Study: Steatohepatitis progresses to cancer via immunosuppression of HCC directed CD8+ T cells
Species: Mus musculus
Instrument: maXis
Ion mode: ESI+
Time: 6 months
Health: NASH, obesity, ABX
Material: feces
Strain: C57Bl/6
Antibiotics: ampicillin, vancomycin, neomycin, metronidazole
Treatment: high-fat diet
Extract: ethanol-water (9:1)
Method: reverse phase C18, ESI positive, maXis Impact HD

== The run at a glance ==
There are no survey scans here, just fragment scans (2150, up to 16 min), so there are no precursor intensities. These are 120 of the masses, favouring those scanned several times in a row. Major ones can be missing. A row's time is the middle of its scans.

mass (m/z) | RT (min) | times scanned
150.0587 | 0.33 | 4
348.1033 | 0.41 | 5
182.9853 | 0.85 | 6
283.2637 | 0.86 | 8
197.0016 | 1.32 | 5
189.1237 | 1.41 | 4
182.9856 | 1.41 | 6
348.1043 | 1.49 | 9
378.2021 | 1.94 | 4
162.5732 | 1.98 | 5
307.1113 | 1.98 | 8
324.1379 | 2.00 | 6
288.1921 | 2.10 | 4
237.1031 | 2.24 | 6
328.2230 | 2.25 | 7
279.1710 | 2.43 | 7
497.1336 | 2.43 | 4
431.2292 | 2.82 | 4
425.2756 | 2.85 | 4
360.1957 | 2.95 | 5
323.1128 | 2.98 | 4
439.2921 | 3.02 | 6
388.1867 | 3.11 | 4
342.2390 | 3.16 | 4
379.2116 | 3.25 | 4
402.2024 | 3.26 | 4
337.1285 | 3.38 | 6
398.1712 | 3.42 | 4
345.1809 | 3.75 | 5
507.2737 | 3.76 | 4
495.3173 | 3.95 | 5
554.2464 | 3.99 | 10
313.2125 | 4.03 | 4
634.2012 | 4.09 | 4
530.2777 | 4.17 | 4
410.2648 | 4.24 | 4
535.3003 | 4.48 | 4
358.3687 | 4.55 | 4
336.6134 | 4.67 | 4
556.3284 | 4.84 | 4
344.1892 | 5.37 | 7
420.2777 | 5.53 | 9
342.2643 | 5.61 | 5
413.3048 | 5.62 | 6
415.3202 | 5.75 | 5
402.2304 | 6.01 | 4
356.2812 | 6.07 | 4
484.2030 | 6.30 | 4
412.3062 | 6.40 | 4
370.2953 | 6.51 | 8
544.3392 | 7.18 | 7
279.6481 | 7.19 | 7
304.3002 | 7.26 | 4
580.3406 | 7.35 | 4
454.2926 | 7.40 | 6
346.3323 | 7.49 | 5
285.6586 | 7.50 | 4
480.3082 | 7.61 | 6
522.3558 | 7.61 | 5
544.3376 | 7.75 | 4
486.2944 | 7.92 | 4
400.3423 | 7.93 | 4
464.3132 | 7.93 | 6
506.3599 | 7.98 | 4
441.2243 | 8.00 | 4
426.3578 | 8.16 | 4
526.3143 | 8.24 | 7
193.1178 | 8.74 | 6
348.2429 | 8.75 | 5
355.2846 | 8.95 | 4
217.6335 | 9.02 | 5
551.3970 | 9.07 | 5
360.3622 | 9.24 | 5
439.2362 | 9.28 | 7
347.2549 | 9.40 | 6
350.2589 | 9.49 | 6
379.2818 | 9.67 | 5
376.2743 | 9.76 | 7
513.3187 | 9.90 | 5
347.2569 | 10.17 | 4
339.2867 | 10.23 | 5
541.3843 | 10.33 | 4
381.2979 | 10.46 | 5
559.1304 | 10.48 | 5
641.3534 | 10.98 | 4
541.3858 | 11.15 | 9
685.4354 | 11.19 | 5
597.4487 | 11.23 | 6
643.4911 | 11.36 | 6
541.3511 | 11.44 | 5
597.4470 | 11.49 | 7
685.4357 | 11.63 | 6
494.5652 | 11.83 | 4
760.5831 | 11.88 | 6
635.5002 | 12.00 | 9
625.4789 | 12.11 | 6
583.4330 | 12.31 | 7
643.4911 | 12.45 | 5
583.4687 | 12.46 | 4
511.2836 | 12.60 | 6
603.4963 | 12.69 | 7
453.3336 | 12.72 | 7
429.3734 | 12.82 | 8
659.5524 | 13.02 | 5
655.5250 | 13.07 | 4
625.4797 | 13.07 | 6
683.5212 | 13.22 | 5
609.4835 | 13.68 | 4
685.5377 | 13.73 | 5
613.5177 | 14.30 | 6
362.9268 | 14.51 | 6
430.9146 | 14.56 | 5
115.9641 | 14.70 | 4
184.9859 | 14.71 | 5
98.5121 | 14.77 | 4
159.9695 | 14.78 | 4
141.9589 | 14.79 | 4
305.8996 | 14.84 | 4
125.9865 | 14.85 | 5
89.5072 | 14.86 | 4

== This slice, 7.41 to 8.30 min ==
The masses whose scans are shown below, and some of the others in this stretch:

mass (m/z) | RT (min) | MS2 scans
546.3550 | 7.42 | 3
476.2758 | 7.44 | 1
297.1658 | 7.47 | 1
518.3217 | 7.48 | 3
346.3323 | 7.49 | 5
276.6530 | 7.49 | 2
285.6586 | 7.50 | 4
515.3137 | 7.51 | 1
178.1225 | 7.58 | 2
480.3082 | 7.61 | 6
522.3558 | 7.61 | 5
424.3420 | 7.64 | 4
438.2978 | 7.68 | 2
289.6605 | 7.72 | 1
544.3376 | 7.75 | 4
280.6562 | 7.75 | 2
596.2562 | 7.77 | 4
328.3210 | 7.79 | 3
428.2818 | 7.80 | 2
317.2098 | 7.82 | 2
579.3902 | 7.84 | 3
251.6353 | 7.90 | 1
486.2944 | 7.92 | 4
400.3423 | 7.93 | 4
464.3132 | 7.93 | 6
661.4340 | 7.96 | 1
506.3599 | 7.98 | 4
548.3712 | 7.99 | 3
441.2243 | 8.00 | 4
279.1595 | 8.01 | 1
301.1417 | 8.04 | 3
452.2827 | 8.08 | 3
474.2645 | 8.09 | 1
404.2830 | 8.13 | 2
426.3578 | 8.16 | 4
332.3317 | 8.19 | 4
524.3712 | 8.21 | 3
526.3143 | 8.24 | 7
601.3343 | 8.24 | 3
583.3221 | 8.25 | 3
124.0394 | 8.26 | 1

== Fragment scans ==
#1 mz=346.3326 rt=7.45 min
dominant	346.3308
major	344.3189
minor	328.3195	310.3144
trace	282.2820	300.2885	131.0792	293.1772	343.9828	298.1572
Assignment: Tentative composition C20H44NO3+.

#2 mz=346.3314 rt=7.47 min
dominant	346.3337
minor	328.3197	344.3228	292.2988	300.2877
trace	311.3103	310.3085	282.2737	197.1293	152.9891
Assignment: Tentative composition C20H44NO3+.

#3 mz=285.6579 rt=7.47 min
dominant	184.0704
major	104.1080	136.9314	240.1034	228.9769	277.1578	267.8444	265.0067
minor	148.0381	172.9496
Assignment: Formula: undetermined. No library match.

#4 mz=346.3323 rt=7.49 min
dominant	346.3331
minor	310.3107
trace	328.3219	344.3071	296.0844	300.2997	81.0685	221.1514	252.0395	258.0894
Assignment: Tentative composition C20H44NO3+.

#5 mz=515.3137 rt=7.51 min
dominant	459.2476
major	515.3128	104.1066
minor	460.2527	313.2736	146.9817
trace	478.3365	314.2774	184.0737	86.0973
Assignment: Losses from the precursor: C4H8 to 459.2476. Low-mass fragments fit 104.1066 C5H14NO+. Formula: undetermined. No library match.

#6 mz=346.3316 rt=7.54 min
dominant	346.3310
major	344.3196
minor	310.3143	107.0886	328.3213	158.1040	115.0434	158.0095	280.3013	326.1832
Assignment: Tentative composition C20H44NO3+. A better scan would help confirm this.

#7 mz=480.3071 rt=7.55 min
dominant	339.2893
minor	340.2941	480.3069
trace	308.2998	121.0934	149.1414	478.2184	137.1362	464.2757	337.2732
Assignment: Fragments are those of a lysophosphatidylethanolamine. Mass fits LPE 18:1, C23H46NO7P, as [M+H]+.
Assigned peaks:
339.2893 = C21H39O3+
480.3069 = precursor

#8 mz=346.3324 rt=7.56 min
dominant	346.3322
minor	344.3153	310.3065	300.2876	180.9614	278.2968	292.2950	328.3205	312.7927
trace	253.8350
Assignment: Tentative composition C20H44NO3+.

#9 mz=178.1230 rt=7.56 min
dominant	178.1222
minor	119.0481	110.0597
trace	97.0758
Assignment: Ion C11H16NO+, likely [M+H]+ of C11H15NO; structure open.
Assigned peaks:
110.0597 = C6H8NO+ loss of C5H8
119.0481 = C8H7O+ loss of C3H9N
178.1222 = precursor

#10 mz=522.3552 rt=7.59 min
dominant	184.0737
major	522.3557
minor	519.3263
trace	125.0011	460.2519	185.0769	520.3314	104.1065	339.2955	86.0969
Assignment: Lipid: LPC 18:1 (C26H52NO7P, [M+H]+).
Assigned peaks:
125.0011 = C2H6O4P+
522.3557 = precursor

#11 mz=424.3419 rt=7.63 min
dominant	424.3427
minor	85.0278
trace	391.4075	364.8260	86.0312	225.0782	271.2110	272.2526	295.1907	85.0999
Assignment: Ion formula C25H46NO4+; adduct and structure open. A better scan would help confirm this.

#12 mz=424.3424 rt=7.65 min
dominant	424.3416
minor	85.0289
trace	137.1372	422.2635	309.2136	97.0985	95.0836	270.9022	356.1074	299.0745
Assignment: Tentative composition C25H46NO4+.

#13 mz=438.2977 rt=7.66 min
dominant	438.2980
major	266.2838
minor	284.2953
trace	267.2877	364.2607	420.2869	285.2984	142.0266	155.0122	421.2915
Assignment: [M+H]+ of C21H44NO6P. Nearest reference: LPE O-16:1; the fit is partial.
Assigned peaks:
142.0266 = C2H9NO4P+
266.2838 = C18H36N+
284.2953 = C18H38NO+
364.2607 = C18H39NO4P+ loss of C3H6O2
420.2869 = C21H43NO5P+ loss of H2O
438.2980 = precursor

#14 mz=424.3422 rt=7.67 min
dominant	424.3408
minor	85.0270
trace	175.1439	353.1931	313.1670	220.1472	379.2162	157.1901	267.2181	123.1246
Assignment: Tentative composition C25H46NO4+.

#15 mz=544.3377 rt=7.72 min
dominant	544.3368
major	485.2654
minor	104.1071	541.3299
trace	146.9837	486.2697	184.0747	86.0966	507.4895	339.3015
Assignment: Ion C26H52NNaO7P+, likely [M+Na]+ of C26H52NO7P; structure open. Class: Glycerophospholipids.
Assigned peaks:
86.0966 = C5H12N+
104.1071 = C5H14NO+
146.9837 = C4H4O4P+
485.2654 = C23H43NaO7P+ loss of C3H9N

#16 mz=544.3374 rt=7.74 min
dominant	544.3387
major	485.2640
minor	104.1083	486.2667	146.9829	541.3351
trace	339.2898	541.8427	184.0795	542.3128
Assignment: Ion C26H52NNaO7P+, likely [M+Na]+ of C26H52NO7P; structure open. Class: Glycerophospholipids.
Assigned peaks:
104.1083 = C5H14NO+
485.2640 = C23H43NaO7P+ loss of C3H9N
544.3387 = precursor

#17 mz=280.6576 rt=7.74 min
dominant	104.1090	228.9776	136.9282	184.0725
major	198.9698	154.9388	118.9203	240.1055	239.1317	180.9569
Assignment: Likely inorganic or metal-containing ion. A better scan would help confirm this.

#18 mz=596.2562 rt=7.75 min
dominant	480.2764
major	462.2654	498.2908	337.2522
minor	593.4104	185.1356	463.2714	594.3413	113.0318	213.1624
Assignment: Tentative composition C26H46NO10S2+. Class: Steroids and steroid derivatives.
Ranked candidates for C26H45NO10S2 [M+H]+:
3-Sulfocholyltaurine, CC(CCC(=O)NCCS(=O)(=O)O)C1CCC2C3C(O)CC4CC(OS(=O)(=O)O)CCC4(C)C3CC(O)C12C (9%)
CC(CCC(=O)NCCS(=O)(=O)O)C1CCC2C3C(OS(=O)(=O)O)C(O)C4CC(O)CCC4(C)C3CCC12C (6%)
CC(CCC(=O)NCCS(=O)(=O)O)C1CCC2C3C(OS(=O)(=O)O)CC4CC(O)CCC4(C)C3CC(O)C12C (5%)
none of these (80%)
Assigned peaks:
185.1356 = C11H21S+
213.1624 = C16H21+
498.2908 = C26H44NO6S+ loss of H2O4S

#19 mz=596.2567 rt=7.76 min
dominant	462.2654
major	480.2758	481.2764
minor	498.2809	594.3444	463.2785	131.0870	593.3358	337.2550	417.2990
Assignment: Tentative composition C26H46NO10S2+. A better scan would help confirm this.
Ranked candidates for C26H45NO10S2 [M+H]+:
3-Sulfocholyltaurine, CC(CCC(=O)NCCS(=O)(=O)O)C1CCC2C3C(O)CC4CC(OS(=O)(=O)O)CCC4(C)C3CC(O)C12C (7%)
CC(CCC(=O)NCCS(=O)(=O)O)C1CCC2C3C(OS(=O)(=O)O)C(O)C4CC(O)CCC4(C)C3CCC12C (4%)
CC(CCC(=O)NCCS(=O)(=O)O)C1CCC2C3C(OS(=O)(=O)O)CC4CC(O)CCC4(C)C3CC(O)C12C (4%)
none of these (85%)
Assigned peaks:
131.0870 = C10H11+
417.2990 = C23H45O4S+
481.2764 = C26H41O8+

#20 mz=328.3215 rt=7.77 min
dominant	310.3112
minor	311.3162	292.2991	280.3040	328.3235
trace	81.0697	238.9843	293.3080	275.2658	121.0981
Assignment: Ion C20H42NO2+, likely [M+H]+ of C20H41NO2; structure open.
Assigned peaks:
81.0697 = C6H9+
292.2991 = C20H38N+ loss of 2 H2O
310.3112 = C20H40NO+ loss of H2O
328.3235 = precursor

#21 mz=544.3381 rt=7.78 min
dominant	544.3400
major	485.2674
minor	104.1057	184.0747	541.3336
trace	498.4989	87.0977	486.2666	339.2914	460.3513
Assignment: Likely the lipid LPC 18:1 (C26H52NO7P, [M+Na]+).
Assigned peaks:
104.1057 = C5H14NO+
339.2914 = C21H39O3+
485.2674 = C23H43NaO7P+ loss of C3H9N
544.3400 = precursor

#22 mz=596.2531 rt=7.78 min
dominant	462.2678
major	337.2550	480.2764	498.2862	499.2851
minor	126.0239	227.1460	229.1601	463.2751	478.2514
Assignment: Tentative composition C26H46NO10S2+. Class: Steroids and steroid derivatives.
Ranked candidates for C26H45NO10S2 [M+H]+:
3-Sulfocholyltaurine, CC(CCC(=O)NCCS(=O)(=O)O)C1CCC2C3C(O)CC4CC(OS(=O)(=O)O)CCC4(C)C3CC(O)C12C (21%)
CC(CCC(=O)NCCS(=O)(=O)O)C1CCC2C3C(OS(=O)(=O)O)CC4CC(O)CCC4(C)C3CC(O)C12C (6%)
CC(CCC(=O)NCCS(=O)(=O)O)C1CCC2C3C(OS(=O)(=O)O)C(O)C4CC(O)CCC4(C)C3CCC12C (4%)
none of these (69%)
Assigned peaks:
227.1460 = C13H23OS+
463.2751 = C23H43O7S+
478.2514 = C22H40NO8S+
498.2862 = C26H44NO6S+ loss of H2O4S
499.2851 = C26H43O9+ loss of H3NOS2

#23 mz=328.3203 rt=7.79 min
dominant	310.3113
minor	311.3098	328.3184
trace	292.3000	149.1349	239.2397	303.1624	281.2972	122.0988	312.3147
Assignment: Ion C20H42NO2+, likely [M+H]+ of C20H41NO2; structure open.
Assigned peaks:
292.3000 = C20H38N+ loss of 2 H2O
310.3113 = C20H40NO+ loss of H2O
328.3184 = precursor

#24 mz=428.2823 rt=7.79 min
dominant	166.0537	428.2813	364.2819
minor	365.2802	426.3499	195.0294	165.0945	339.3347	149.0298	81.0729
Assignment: Ion C23H42NO4S+, likely [M+H]+ of C23H41NO4S; structure open.
Assigned peaks:
165.0945 = C7H17O2S+
166.0537 = C5H12NO3S+
364.2819 = C22H38NO3+ loss of CH4OS
428.2813 = precursor

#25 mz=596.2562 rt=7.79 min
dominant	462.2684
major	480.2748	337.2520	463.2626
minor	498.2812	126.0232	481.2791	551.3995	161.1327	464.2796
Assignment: Tentative composition C26H46NO10S2+.
Ranked candidates for C26H45NO10S2 [M+H]+:
3-Sulfocholyltaurine, CC(CCC(=O)NCCS(=O)(=O)O)C1CCC2C3C(O)CC4CC(OS(=O)(=O)O)CCC4(C)C3CC(O)C12C (10%)
CC(CCC(=O)NCCS(=O)(=O)O)C1CCC2C3C(OS(=O)(=O)O)CC4CC(O)CCC4(C)C3CC(O)C12C (4%)
none of these (86%)
Assigned peaks:
126.0232 = C2H8NO3S+
161.1327 = C12H17+
337.2520 = C24H33O+

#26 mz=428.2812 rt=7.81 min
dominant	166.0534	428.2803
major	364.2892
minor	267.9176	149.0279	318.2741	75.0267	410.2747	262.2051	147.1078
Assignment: Ion C23H42NO4S+, likely [M+H]+ of C23H41NO4S; structure open. Class: Carboxylic acids and derivatives.
Assigned peaks:
75.0267 = C3H7S+
149.0279 = C5H9O3S+
166.0534 = C5H12NO3S+
410.2747 = C23H40NO3S+ loss of H2O
428.2803 = precursor

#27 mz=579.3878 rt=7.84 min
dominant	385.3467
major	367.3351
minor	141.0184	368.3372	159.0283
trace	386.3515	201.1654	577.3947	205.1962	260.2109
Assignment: Ion formula C33H55O8+; adduct and structure open.
Assigned peaks:
141.0184 = C6H5O4+
159.0283 = C6H7O5+
201.1654 = C15H21+
205.1962 = C15H25+
367.3351 = C27H43+
385.3467 = C27H45O+

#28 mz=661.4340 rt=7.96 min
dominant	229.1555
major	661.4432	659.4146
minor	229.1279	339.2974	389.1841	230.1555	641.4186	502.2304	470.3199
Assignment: Formula: undetermined. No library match.

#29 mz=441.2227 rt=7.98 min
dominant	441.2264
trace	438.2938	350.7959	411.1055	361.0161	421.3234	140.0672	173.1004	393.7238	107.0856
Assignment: Tentative composition C24H34NaO6+. A better scan would help confirm this.

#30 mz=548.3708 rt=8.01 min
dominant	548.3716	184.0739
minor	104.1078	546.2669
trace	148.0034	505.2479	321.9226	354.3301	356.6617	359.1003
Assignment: Level 3: LPC 20:2 | C28H54NO7P | [M+H]+.
Assigned peaks:
104.1078 = C5H14NO+
548.3716 = precursor

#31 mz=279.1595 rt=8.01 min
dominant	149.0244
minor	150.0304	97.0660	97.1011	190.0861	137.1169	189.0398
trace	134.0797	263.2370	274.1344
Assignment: Ion C16H23O4+, likely [M+H]+ of C16H22O4; structure open. Class: Benzene and substituted derivatives.
Ranked candidates for C16H22O4 [M+H]+:
Dibutyl phthalate, CCCCOC(=O)c1ccccc1C(=O)OCCCC (18%)
Diisobutyl phthalate, CC(C)COC(=O)c1ccccc1C(=O)OCC(C)C (3%)
none of these (79%)
Assigned peaks:
97.0660 = C6H9O+
97.1011 = C7H13+
149.0244 = C8H5O3+

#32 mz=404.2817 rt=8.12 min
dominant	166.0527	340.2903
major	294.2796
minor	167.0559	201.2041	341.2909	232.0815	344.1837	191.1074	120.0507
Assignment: Losses from the precursor: C8H13NO5 to 201.2041. Formula: undetermined. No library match.

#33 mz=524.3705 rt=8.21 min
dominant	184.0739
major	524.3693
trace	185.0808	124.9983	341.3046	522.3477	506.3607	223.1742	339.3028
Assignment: Ion formula C26H55NO7P+; adduct and structure open. Class: Glycerophospholipids.
Assigned peaks:
124.9983 = C2H6O4P+
185.0808 = C9H13O4+
524.3693 = precursor

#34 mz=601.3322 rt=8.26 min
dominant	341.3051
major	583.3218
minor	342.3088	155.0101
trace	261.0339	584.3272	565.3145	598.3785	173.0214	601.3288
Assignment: Likely the lipid LPI 18:0 (C27H53O12P, [M+H]+).
Assigned peaks:
155.0101 = C3H8O5P+
341.3051 = C21H41O3+
565.3145 = C27H50O10P+ loss of 2 H2O
583.3218 = C27H52O11P+ loss of H2O
601.3288 = precursor

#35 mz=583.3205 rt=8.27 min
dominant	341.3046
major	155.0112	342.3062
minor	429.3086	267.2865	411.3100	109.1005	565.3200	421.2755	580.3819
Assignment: Elutes with scan 34, and together they fit one molecule, C27H53O12P, as [M+H]+ there and [M+H-H2O]+ here. Likely the lipid LPI 18:0 (C27H53O12P, [M+H-H2O]+). A better scan would help confirm this.
Assigned peaks:
109.1005 = C8H13+
341.3046 = C21H41O3+
411.3100 = C24H43O5+
429.3086 = C24H46O4P+

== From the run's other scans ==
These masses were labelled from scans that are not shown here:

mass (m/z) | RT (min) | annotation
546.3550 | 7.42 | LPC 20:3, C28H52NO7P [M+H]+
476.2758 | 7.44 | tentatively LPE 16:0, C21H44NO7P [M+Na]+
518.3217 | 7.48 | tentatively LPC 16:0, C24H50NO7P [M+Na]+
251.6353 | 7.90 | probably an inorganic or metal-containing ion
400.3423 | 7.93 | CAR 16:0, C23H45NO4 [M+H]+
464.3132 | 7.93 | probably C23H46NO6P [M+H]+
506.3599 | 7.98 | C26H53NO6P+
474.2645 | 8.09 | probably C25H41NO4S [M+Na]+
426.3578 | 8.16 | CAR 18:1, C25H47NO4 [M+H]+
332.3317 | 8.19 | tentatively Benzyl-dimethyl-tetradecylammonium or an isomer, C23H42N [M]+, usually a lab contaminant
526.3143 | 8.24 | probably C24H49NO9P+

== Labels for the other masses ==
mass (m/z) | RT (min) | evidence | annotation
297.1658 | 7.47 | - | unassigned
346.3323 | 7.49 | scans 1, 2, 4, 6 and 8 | tentatively C20H44NO3+
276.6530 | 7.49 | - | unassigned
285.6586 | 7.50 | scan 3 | unassigned
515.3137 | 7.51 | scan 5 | unassigned
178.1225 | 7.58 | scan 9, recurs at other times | probably C11H15NO [M+H]+ (perhaps background, or a peak's tail)
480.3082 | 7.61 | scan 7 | LPE 18:1, C23H46NO7P [M+H]+
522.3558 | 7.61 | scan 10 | LPC 18:1, C26H52NO7P [M+H]+
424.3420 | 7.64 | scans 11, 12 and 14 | probably C25H46NO4+
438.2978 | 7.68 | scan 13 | tentatively LPE O-16:1 or an isomer, C21H44NO6P [M+H]+
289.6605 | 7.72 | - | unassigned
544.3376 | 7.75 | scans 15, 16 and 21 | likely LPC 18:1, C26H52NO7P [M+Na]+
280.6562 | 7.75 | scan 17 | probably an inorganic or metal-containing ion
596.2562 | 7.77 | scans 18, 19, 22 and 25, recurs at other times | tentatively C26H46NO10S2+ (perhaps background, or a peak's tail)
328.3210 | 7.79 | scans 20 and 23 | probably C20H41NO2 [M+H]+
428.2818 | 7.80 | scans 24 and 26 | probably C23H41NO4S [M+H]+
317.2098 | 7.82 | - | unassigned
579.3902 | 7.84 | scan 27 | C33H55O8+
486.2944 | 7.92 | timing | probably [M+Na]+ of the molecule that gives 464.3132 (C23H46NO6P)
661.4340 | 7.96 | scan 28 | unassigned
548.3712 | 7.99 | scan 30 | LPC 20:2, C28H54NO7P [M+H]+
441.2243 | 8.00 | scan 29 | tentatively C24H34NaO6+
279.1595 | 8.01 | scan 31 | probably C16H22O4 [M+H]+
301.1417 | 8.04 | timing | probably [M+Na]+ of the molecule that gives 279.1595 (C16H22O4)
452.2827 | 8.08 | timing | probably [M+H]+ of the molecule that gives 474.2645 (C25H41NO4S)
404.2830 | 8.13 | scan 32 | unassigned
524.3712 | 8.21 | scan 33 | C26H55NO7P+
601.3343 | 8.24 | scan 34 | likely LPI 18:0, C27H53O12P [M+H]+
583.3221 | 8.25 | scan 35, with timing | probably [M+H-H2O]+ of the molecule that gives 601.3343 (likely LPI 18:0)
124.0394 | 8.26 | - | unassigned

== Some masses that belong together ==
- At 7.93 min, 2 masses probably come from one molecule, C23H46NO6P: 464.3132 [M+H]+ and 486.2944 [M+Na]+.
- At 8.01 min, 2 masses probably come from one molecule, C16H22O4: 279.1595 [M+H]+ and 301.1417 [M+Na]+.
- At 8.09 min, 2 masses probably come from one molecule, C25H41NO4S: 474.2645 [M+Na]+ and 452.2827 [M+H]+.
- At 8.24 min, 2 masses probably come from one molecule, likely LPI 18:0 (C27H53O12P): 601.3343 [M+H]+ and 583.3221 [M+H-H2O]+.